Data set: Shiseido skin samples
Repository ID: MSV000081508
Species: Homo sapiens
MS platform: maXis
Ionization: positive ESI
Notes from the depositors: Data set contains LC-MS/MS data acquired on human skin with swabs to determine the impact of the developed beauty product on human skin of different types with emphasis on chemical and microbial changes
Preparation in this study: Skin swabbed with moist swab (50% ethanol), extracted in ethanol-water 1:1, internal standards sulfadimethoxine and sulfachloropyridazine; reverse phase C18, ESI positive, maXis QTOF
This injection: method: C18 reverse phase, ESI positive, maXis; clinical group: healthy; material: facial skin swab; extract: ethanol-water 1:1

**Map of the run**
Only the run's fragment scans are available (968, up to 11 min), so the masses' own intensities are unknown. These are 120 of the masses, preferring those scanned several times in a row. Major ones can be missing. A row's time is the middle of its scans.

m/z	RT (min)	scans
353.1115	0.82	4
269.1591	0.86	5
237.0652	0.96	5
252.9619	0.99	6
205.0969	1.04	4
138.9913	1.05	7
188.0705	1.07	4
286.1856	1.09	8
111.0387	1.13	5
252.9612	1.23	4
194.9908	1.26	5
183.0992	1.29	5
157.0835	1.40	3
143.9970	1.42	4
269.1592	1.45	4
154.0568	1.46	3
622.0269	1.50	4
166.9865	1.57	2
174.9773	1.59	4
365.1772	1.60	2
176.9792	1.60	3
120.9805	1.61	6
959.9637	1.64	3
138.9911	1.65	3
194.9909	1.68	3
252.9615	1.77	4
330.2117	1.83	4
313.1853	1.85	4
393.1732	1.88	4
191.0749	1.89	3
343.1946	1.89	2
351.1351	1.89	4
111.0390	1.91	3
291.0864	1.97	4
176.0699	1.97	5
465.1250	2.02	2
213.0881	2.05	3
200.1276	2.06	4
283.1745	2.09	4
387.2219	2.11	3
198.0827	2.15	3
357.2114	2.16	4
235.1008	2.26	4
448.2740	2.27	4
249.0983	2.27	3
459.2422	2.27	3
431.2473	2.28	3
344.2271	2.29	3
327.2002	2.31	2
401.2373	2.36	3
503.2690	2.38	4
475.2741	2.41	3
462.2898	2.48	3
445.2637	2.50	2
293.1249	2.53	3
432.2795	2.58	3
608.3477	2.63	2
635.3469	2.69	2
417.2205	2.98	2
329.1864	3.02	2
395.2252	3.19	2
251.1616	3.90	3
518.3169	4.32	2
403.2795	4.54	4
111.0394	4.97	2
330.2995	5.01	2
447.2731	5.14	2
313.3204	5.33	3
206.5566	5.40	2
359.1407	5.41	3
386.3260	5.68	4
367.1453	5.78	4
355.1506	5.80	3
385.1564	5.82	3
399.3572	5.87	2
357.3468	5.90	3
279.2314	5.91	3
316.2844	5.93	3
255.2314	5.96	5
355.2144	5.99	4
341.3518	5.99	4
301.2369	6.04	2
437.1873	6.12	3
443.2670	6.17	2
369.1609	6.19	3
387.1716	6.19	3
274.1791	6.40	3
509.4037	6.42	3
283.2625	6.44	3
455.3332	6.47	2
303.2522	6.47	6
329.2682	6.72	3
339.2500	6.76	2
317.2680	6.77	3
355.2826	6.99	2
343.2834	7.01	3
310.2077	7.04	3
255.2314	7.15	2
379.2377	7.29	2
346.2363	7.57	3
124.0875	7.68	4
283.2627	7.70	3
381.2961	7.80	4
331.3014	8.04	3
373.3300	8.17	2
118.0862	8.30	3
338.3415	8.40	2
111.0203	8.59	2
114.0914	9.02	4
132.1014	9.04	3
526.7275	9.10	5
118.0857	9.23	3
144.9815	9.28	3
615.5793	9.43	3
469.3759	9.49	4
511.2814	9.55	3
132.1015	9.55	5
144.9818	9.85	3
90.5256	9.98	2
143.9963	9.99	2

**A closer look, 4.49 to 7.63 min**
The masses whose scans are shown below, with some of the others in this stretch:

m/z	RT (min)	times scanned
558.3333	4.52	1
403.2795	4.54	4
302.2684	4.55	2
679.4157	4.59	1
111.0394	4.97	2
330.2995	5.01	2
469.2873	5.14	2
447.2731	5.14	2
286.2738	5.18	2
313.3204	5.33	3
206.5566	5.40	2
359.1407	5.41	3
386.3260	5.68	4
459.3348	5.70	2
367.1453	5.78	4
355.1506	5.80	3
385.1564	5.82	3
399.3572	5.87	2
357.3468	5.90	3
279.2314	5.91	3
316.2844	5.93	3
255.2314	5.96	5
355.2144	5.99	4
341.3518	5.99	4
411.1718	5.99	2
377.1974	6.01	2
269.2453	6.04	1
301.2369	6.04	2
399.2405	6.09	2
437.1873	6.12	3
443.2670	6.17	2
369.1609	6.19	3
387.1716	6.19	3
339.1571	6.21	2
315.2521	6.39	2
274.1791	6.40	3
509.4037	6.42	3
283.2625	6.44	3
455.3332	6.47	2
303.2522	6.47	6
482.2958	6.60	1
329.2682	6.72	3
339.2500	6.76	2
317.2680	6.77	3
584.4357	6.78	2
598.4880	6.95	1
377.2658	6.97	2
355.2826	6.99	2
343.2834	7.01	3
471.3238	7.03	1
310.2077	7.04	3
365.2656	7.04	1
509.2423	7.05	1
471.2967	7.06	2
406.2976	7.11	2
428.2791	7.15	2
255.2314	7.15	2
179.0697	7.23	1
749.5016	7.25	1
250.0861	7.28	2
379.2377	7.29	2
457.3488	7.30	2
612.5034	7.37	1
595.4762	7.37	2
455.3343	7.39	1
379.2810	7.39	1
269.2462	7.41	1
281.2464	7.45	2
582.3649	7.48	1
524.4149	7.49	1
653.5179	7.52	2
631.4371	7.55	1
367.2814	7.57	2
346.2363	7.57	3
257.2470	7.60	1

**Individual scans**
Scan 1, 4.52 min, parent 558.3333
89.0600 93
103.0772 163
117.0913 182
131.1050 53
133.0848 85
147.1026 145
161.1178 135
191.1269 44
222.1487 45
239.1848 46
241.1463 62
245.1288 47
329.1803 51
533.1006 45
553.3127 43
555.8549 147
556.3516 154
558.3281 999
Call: By mass alone: 103.0772 C5H11O2+, 89.0600 C4H9O2+. Formula: undetermined. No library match.

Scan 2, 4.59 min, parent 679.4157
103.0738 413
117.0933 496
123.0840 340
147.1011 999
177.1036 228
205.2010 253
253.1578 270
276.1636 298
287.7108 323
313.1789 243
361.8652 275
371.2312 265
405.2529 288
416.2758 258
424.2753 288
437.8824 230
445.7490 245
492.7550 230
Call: Formula: undetermined. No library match.

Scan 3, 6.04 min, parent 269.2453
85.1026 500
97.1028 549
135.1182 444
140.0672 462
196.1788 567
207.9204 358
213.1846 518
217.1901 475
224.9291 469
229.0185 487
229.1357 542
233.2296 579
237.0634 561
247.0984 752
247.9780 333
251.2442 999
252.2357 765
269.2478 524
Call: Neutral losses: C4H8 to 213.1846. Formula: undetermined. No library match.

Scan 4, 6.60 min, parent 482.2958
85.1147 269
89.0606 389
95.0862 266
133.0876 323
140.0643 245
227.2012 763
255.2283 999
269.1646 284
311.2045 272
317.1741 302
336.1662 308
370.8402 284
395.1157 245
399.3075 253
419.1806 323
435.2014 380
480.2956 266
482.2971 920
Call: By mass alone: 95.0862 C7H11+, 89.0606 C4H9O2+. Formula: undetermined. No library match.

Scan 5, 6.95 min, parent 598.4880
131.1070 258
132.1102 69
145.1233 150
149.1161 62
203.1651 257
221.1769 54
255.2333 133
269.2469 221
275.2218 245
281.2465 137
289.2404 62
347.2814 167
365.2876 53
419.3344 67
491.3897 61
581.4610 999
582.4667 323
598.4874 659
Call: Ion formula probably C31H68NO9+. Estimated probability 0.71.
Ranked candidates for C31H64O9 [M+NH4]+:
  OCCCCOCCCCOCCCCOCCCCOCCCCOCCCCOCCCCOCCCO (in silico) 0.16
  not listed 0.84
Fragment ions:
  598.4874: C31H68NO9+ precursor
  581.4610: C31H65O9+
  365.2876: C19H41O6+
  281.2465: C18H33O2+
  275.2218: C15H31O4+
  269.2469: C17H33O2+
  255.2333: C16H31O2+
  221.1769: C11H25O4+
  203.1651: C11H23O3+
  149.1161: C7H17O3+
  145.1233: C8H17O2+
  131.1070: C7H15O2+

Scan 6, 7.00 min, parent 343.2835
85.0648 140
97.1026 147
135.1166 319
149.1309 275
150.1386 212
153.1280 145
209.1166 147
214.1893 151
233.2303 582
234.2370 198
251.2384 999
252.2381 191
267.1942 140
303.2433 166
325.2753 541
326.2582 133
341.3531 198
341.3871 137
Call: Likely the lipid MG 17:1 (C20H38O4, [M+H]+). Estimated probability 0.75.
Fragment ions:
  325.2753: C20H37O3+
  251.2384: C17H31O+
  153.1280: C10H17O+
  149.1309: C11H17+
  135.1166: C10H15+
  97.1026: C7H13+
  85.0648: C5H9O+

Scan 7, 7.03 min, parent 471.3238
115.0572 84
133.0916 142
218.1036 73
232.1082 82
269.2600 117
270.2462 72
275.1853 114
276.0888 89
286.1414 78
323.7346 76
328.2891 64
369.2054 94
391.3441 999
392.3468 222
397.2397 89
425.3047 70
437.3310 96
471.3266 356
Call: C24H48NaO7+; most likely C24H48O7 as [M+Na]+. No structure assigned. Another ion of the same compound would help confirm this. Estimated probability 0.77.
Fragment ions:
  471.3266: C24H48NaO7+ precursor
  391.3441: C22H47O5+
  275.1853: C14H27O5+

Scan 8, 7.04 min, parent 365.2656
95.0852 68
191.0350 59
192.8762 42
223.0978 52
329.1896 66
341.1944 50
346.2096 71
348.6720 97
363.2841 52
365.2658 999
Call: Appears at about the same time as scan 6, and together they fit one molecule, C20H38O4, as [M+H]+ there and [M+Na]+ here. That would make the ion C20H38NaO4+.

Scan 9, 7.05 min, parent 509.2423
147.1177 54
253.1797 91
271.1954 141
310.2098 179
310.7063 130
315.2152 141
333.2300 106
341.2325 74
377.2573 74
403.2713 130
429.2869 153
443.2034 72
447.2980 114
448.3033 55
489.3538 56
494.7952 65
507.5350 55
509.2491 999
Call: Neutral losses: SO3 to 429.2869. Formula: undetermined. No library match.

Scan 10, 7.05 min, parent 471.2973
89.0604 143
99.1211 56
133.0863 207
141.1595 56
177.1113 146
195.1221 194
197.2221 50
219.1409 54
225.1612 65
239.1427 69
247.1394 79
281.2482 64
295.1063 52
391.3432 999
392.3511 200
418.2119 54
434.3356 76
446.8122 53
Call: [M+H]+ of C22H46O8S; a weak lead is CCCCCCCCCCCCCCOCCOCCOCCOCCOS(=O)(=O)O or something close to it. Estimated probability 0.65. Likely class: Organic sulfuric acids and derivatives.
Fragment ions:
  391.3432: C22H47O5+
  247.1394: C12H23O3S+
  239.1427: C17H19O+
  219.1409: C11H23O2S+
  177.1113: C8H17O4+
  133.0863: C6H13O3+
  89.0604: C4H9O2+

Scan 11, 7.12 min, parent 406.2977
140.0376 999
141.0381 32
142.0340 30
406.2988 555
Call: [M+H]+ of C21H43NO4S; a weak lead is 2-[methyl(octadecanoyl)amino]ethanesulfonic acid, CCCCCCCCCCCCCCCCCC(=O)N(C)CCS(=O)(=O)O or something close to it. Estimated probability 0.50. Likely class: Fatty Acyls.
Fragment ions:
  406.2988: C21H44NO4S+ precursor
  140.0376: C3H10NO3S+

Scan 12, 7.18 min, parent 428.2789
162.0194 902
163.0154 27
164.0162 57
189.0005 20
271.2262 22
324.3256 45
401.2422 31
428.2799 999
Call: Elutes with scan 11, and the two masses fit one molecule, C21H43NO4S, as [M+H]+ there and [M+Na]+ here. The ion is then C21H43NNaO4S+.
Ranked candidates for C21H43NO4S [M+Na]+:
  2-[methyl(octadecanoyl)amino]ethanesulfonic acid, CCCCCCCCCCCCCCCCCC(=O)N(C)CCS(=O)(=O)O 0.51
  not listed 0.49
Fragment ions:
  428.2799: C21H43NNaO4S+ precursor
  324.3256: C21H42NO+

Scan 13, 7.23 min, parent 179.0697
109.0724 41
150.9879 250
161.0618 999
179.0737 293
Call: The ion is C10H11O3+. This scan alone may not settle the call.

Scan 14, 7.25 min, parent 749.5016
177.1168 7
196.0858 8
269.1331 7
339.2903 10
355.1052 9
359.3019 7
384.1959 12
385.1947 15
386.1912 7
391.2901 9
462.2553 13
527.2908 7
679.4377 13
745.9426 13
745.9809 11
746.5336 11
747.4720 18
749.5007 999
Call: Ion formula probably C37H74NaO13+. Another ion of the same compound would help confirm this.

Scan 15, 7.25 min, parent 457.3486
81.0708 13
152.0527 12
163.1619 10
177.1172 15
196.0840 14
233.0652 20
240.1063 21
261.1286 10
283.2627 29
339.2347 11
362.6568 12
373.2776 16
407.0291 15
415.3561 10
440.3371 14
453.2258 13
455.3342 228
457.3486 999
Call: Ion formula probably C26H49O6+. This scan alone may not settle the call.

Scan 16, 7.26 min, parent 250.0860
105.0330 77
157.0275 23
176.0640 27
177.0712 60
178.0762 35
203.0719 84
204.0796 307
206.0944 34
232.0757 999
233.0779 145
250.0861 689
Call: Tentatively 2-Cyano-3,3-diphenylacrylic acid, N#CC(C(=O)O)=C(c1ccccc1)c1ccccc1 (C16H11NO2, [M+H]+). Estimated probability 0.66.
Ranked candidates for C16H11NO2 [M+H]+:
  2-Cyano-3,3-diphenylacrylic acid, N#CC(C(=O)O)=C(c1ccccc1)c1ccccc1 0.66
  not listed 0.34
Fragment ions:
  250.0861: C16H12NO2+ precursor
  232.0757: C16H10NO+
  204.0796: C15H10N+
  177.0712: C14H9+
  105.0330: C7H5O+

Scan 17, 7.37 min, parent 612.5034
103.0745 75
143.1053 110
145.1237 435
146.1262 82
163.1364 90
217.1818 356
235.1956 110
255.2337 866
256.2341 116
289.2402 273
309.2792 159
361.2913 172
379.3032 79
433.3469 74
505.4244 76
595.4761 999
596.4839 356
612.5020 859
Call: Ion formula probably C32H70NO9+. Another ion of the same compound would help confirm this. Estimated probability 0.56.
Fragment ions:
  612.5020: C32H70NO9+ precursor
  595.4761: C32H67O9+
  379.3032: C20H43O6+
  309.2792: C20H37O2+
  255.2337: C16H31O2+
  217.1818: C12H25O3+
  145.1237: C8H17O2+
  143.1053: C8H15O2+
  103.0745: C5H11O2+

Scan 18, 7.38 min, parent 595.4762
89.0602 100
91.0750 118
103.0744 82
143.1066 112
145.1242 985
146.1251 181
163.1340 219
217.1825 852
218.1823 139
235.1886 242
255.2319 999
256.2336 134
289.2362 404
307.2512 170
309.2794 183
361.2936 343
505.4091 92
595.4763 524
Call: Tentatively OCCCCOCCCCOCCCCOCCCCOCCCCOCCCCOCCCCOCCCCO (C32H66O9, [M+H]+). Estimated probability 0.52.
Ranked candidates for C32H66O9 [M+H]+:
  OCCCCOCCCCOCCCCOCCCCOCCCCOCCCCOCCCCOCCCCO 0.52
  not listed 0.48
Fragment ions:
  595.4763: C32H67O9+ precursor
  505.4091: C28H57O7+
  361.2936: C20H41O5+
  309.2794: C20H37O2+
  307.2512: C16H35O5+
  289.2362: C16H33O4+
  255.2319: C16H31O2+
  235.1886: C12H27O4+
  217.1825: C12H25O3+
  163.1340: C8H19O3+
  145.1242: C8H17O2+
  143.1066: C8H15O2+
  103.0744: C5H11O2+
  91.0750: C4H11O2+

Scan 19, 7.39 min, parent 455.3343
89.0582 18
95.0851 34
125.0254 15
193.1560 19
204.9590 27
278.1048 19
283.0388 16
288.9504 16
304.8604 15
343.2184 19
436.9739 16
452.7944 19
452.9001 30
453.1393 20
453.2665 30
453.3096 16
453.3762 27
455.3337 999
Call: Ion formula probably C24H48NaO6+. Another ion of the same compound would help confirm this.

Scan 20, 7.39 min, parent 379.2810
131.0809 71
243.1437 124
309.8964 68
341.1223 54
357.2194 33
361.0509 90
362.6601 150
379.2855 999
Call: The ion is C21H40NaO4+. Another ion of the same compound would help confirm this.

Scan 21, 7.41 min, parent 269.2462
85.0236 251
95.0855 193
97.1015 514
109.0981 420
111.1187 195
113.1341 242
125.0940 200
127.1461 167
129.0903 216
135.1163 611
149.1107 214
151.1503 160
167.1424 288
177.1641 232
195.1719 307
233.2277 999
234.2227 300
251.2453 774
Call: C17H33O2+; most likely C17H32O2 as [M+H]+. No structure assigned. Much of the strong signal is not assigned to this ion.

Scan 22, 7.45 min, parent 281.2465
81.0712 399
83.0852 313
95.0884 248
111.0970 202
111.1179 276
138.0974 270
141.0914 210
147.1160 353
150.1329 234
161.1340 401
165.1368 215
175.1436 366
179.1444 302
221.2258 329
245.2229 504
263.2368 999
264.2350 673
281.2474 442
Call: The ion is C18H33O2+.

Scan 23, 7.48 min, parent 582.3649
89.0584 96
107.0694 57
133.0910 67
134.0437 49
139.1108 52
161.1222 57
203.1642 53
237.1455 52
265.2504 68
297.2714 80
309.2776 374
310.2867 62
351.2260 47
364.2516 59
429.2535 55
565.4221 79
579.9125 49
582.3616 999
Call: By mass alone: 107.0694 C4H11O3+, 89.0584 C4H9O2+. Formula: undetermined. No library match.

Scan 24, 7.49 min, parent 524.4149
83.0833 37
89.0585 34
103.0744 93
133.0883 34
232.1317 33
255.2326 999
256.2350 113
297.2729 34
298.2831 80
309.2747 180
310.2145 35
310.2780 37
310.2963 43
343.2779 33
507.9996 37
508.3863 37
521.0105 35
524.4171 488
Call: C27H58NO8+; most likely C27H54O8 as [M+NH4]+. No structure assigned. This scan alone may not settle the call. Estimated probability 0.92.
Ranked candidates for C27H54O8 [M+NH4]+:
  CCCCCCCCCCCCCC(=O)OCCOCCOCCOCCOCCOCCOC (in silico) 0.21
  not listed 0.79
Fragment ions:
  524.4171: C27H58NO8+ precursor
  255.2326: C16H31O2+
  103.0744: C5H11O2+

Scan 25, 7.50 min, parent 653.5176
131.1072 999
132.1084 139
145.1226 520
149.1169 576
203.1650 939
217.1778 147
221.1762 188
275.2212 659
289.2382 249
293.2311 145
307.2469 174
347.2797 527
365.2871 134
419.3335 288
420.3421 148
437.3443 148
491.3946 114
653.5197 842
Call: Ion formula probably C35H73O10+. Estimated probability 0.51.
Fragment ions:
  653.5197: C35H73O10+ precursor
  491.3946: C27H55O7+
  437.3443: C23H49O7+
  419.3335: C23H47O6+
  365.2871: C19H41O6+
  347.2797: C19H39O5+
  307.2469: C16H35O5+
  293.2311: C15H33O5+
  289.2382: C16H33O4+
  275.2212: C15H31O4+
  221.1762: C11H25O4+
  217.1778: C12H25O3+
  203.1650: C11H23O3+
  149.1169: C7H17O3+
  145.1226: C8H17O2+
  131.1072: C7H15O2+

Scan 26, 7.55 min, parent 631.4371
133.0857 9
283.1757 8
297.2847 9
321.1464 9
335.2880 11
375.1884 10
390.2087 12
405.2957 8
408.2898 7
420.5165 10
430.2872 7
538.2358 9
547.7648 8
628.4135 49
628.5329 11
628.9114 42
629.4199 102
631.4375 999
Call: Ion formula probably C32H64NaO10+. Another ion of the same compound would help confirm this.

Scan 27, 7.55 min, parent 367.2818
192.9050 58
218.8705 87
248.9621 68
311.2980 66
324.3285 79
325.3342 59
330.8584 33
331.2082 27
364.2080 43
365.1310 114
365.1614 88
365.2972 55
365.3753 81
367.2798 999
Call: Ion formula probably C20H40NaO4+. Another ion of the same compound would help confirm this.

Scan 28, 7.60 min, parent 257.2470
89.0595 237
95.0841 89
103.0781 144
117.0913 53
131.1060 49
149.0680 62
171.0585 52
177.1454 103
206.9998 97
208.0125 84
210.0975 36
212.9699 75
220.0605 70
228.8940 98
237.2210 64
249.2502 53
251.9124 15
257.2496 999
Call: C16H33O2+; most likely C16H32O2 as [M+H]+. No structure assigned.

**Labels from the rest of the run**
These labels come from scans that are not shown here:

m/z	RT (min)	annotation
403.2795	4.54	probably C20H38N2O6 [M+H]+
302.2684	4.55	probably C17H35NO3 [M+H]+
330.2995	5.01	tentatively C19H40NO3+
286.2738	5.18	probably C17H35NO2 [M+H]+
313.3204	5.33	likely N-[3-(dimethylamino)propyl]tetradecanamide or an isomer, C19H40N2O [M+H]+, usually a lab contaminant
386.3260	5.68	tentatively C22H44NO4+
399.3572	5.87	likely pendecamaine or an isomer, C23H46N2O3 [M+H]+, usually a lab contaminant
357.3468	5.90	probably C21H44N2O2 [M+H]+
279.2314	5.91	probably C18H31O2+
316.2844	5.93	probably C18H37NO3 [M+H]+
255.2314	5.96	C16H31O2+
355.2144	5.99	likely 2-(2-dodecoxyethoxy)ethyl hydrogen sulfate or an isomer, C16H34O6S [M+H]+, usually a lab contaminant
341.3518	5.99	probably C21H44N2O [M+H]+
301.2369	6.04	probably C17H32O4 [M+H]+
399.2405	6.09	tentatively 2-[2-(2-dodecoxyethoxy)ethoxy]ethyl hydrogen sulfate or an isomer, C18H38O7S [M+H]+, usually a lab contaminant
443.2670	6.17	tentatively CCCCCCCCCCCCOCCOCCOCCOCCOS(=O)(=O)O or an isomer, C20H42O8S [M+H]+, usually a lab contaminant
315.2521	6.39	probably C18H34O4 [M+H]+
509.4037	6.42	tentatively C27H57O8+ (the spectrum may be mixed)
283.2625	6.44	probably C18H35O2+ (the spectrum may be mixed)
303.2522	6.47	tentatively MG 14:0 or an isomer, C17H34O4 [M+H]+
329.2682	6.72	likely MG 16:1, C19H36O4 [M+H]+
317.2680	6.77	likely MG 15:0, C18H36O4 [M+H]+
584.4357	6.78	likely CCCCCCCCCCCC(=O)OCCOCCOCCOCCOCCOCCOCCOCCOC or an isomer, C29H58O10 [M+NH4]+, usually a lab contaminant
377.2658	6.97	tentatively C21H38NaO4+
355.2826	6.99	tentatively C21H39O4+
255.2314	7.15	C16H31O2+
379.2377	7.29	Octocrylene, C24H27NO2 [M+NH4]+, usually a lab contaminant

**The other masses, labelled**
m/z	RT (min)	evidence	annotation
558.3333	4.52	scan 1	unassigned
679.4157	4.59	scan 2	unassigned
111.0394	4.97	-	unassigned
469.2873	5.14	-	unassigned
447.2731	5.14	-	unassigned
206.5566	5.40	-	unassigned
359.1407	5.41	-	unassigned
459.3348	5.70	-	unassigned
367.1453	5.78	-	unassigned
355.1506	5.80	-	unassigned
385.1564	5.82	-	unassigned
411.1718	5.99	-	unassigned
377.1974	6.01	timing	probably [M+Na]+ of the molecule that gives 355.2144 (likely 2-(2-dodecoxyethoxy)ethyl hydrogen sulfate or an isomer), usually a lab contaminant
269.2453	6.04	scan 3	unassigned
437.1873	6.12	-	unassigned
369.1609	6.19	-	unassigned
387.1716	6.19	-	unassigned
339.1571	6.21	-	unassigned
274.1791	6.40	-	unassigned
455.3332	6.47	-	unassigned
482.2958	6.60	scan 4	unassigned
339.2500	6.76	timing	probably [M+Na]+ of the molecule that gives 317.2680 (likely MG 15:0)
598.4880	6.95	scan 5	tentatively C31H68NO9+
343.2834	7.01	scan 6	likely MG 17:1, C20H38O4 [M+H]+
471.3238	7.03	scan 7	probably C24H48O7 [M+Na]+, in a PEG-type series, so probably a contaminant
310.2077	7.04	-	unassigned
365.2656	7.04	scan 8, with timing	probably [M+Na]+ of the molecule that gives 343.2834 (likely MG 17:1)
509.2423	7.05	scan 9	unassigned
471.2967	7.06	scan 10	tentatively CCCCCCCCCCCCCCOCCOCCOCCOCCOS(=O)(=O)O or an isomer, C22H46O8S [M+H]+, usually a lab contaminant
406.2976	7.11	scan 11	tentatively 2-[methyl(octadecanoyl)amino]ethanesulfonic acid or an isomer, C21H43NO4S [M+H]+
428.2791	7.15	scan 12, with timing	probably [M+Na]+ of the molecule that gives 406.2976 (C21H43NO4S)
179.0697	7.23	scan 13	probably C10H11O3+
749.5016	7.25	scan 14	tentatively C37H74NaO13+
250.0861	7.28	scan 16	tentatively 2-Cyano-3,3-diphenylacrylic acid, C16H11NO2 [M+H]+
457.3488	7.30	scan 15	tentatively C26H49O6+
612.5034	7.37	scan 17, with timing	probably [M+NH4]+ of the molecule that gives 595.4762 (tentatively OCCCCOCCCCOCCCCOCCCCOCCCCOCCCCOCCCCOCCCCO)
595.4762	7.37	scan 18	tentatively OCCCCOCCCCOCCCCOCCCCOCCCCOCCCCOCCCCOCCCCO, C32H66O9 [M+H]+
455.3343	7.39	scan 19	tentatively C24H48NaO6+
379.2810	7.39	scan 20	probably C21H40NaO4+
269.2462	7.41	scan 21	probably C17H32O2 [M+H]+ (the spectrum may be mixed)
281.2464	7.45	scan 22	probably C18H33O2+
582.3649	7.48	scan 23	unassigned
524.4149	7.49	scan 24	probably C27H54O8 [M+NH4]+
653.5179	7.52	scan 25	tentatively C35H73O10+
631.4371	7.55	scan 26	tentatively C32H64NaO10+
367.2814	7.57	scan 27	tentatively C20H40NaO4+
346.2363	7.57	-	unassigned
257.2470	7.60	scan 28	probably C16H32O2 [M+H]+

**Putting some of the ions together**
- At 5.99 min, 2 masses probably come from one molecule, likely 2-(2-dodecoxyethoxy)ethyl hydrogen sulfate or an isomer (C16H34O6S), usually a lab contaminant: 355.2144 [M+H]+ and 377.1974 [M+Na]+.
- At 6.77 min, 2 masses probably come from one molecule, likely MG 15:0 (C18H36O4): 317.2680 [M+H]+ and 339.2500 [M+Na]+.
- At 7.01 min, 2 masses probably come from one molecule, likely MG 17:1 (C20H38O4): 343.2834 [M+H]+ and 365.2656 [M+Na]+.
- At 7.11 min, 2 masses probably come from one molecule, tentatively 2-[methyl(octadecanoyl)amino]ethanesulfonic acid or an isomer (C21H43NO4S): 406.2976 [M+H]+ and 428.2791 [M+Na]+.
- At 7.37 min, 2 masses probably come from one molecule, tentatively OCCCCOCCCCOCCCCOCCCCOCCCCOCCCCOCCCCOCCCCO (C32H66O9): 595.4762 [M+H]+ and 612.5034 [M+NH4]+.